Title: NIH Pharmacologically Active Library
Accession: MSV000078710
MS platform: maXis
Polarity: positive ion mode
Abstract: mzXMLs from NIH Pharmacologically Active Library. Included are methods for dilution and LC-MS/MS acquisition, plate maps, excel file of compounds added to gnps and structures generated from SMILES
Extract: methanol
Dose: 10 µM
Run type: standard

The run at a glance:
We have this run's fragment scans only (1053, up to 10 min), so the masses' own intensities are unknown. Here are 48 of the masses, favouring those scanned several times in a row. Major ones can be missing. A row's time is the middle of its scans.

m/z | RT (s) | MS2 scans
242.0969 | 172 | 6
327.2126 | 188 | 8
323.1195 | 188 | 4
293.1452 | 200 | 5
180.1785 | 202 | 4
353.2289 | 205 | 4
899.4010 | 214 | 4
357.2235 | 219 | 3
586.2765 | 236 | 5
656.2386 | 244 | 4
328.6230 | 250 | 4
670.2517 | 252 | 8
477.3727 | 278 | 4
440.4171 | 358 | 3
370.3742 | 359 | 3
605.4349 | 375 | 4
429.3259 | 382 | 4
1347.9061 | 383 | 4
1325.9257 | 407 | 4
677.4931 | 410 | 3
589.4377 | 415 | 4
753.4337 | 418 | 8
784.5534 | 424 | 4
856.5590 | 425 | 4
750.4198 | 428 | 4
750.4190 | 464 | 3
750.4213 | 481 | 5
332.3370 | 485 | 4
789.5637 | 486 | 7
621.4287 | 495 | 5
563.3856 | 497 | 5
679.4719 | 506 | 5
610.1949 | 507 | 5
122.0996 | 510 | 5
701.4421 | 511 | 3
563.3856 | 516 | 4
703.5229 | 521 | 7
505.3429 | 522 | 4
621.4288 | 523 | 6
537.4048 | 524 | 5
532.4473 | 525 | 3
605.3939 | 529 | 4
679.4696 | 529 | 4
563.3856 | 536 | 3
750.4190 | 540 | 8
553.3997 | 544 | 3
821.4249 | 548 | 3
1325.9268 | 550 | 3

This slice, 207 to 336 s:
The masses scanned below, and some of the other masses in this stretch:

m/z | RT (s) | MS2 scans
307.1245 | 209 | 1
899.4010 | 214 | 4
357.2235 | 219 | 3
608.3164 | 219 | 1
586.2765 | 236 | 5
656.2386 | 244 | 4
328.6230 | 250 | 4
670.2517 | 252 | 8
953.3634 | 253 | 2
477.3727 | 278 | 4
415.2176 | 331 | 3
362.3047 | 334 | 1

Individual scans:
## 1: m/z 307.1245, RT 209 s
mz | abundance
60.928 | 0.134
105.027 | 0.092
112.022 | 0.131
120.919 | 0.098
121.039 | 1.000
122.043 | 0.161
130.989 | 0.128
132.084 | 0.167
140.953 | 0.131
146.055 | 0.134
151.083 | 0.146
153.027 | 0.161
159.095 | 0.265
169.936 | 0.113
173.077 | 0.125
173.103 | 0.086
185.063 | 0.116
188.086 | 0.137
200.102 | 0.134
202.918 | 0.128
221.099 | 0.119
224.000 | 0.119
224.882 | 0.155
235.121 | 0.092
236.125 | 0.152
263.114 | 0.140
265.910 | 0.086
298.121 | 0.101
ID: Best ion formula, uncertain: C17H20N2NaS+. Another ion of the same compound would help confirm this. Much of the strong signal is not assigned to this ion.

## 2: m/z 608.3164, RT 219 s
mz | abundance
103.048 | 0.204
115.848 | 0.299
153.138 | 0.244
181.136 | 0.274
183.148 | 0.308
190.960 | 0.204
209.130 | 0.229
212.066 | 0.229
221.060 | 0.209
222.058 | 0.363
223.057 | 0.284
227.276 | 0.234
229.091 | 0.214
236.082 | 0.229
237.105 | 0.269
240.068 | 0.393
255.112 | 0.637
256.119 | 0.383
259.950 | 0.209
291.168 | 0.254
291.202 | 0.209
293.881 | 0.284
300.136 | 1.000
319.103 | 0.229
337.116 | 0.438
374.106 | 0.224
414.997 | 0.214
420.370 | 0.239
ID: Best ion formula, uncertain: C38H46N3S2+. Another ion of the same compound would help confirm this. Much of the strong signal is not assigned to this ion.

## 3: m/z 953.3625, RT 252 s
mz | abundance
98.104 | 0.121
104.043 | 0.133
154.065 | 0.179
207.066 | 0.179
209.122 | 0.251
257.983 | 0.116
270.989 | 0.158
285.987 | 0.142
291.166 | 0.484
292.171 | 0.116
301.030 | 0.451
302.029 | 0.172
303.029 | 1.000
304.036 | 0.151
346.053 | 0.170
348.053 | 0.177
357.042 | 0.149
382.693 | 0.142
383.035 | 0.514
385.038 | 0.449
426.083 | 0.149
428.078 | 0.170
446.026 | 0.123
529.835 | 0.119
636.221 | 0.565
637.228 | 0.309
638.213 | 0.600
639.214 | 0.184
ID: Best ion formula, uncertain: C50H54N6NaO12+. Another ion of the same compound would help confirm this. (p = 0.59).
Assigned peaks:
  154.065: C11H8N+
  209.122: C6H17N4O4+

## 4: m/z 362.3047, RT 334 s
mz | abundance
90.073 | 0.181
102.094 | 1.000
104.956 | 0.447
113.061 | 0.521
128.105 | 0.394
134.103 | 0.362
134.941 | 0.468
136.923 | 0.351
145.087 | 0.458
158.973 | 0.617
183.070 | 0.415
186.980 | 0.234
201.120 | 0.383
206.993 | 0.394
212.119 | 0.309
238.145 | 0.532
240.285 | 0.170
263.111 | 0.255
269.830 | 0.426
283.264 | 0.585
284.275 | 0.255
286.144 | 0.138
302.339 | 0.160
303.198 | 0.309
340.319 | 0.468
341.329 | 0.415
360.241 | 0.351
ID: Best ion formula, uncertain: C23H40NO2+. Much of the strong signal is not assigned to this ion.

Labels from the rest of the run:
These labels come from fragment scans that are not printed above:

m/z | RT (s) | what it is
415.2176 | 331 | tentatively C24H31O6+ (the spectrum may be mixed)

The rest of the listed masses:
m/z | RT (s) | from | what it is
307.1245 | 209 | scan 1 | tentatively C17H20N2NaS+ (the spectrum may be mixed)
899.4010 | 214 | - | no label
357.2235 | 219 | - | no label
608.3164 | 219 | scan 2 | tentatively C38H46N3S2+ (the spectrum may be mixed)
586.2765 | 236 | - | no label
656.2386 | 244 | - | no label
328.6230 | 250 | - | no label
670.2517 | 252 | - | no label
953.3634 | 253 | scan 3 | tentatively C50H54N6NaO12+
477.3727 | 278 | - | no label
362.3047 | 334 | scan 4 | tentatively C23H40NO2+ (the spectrum may be mixed)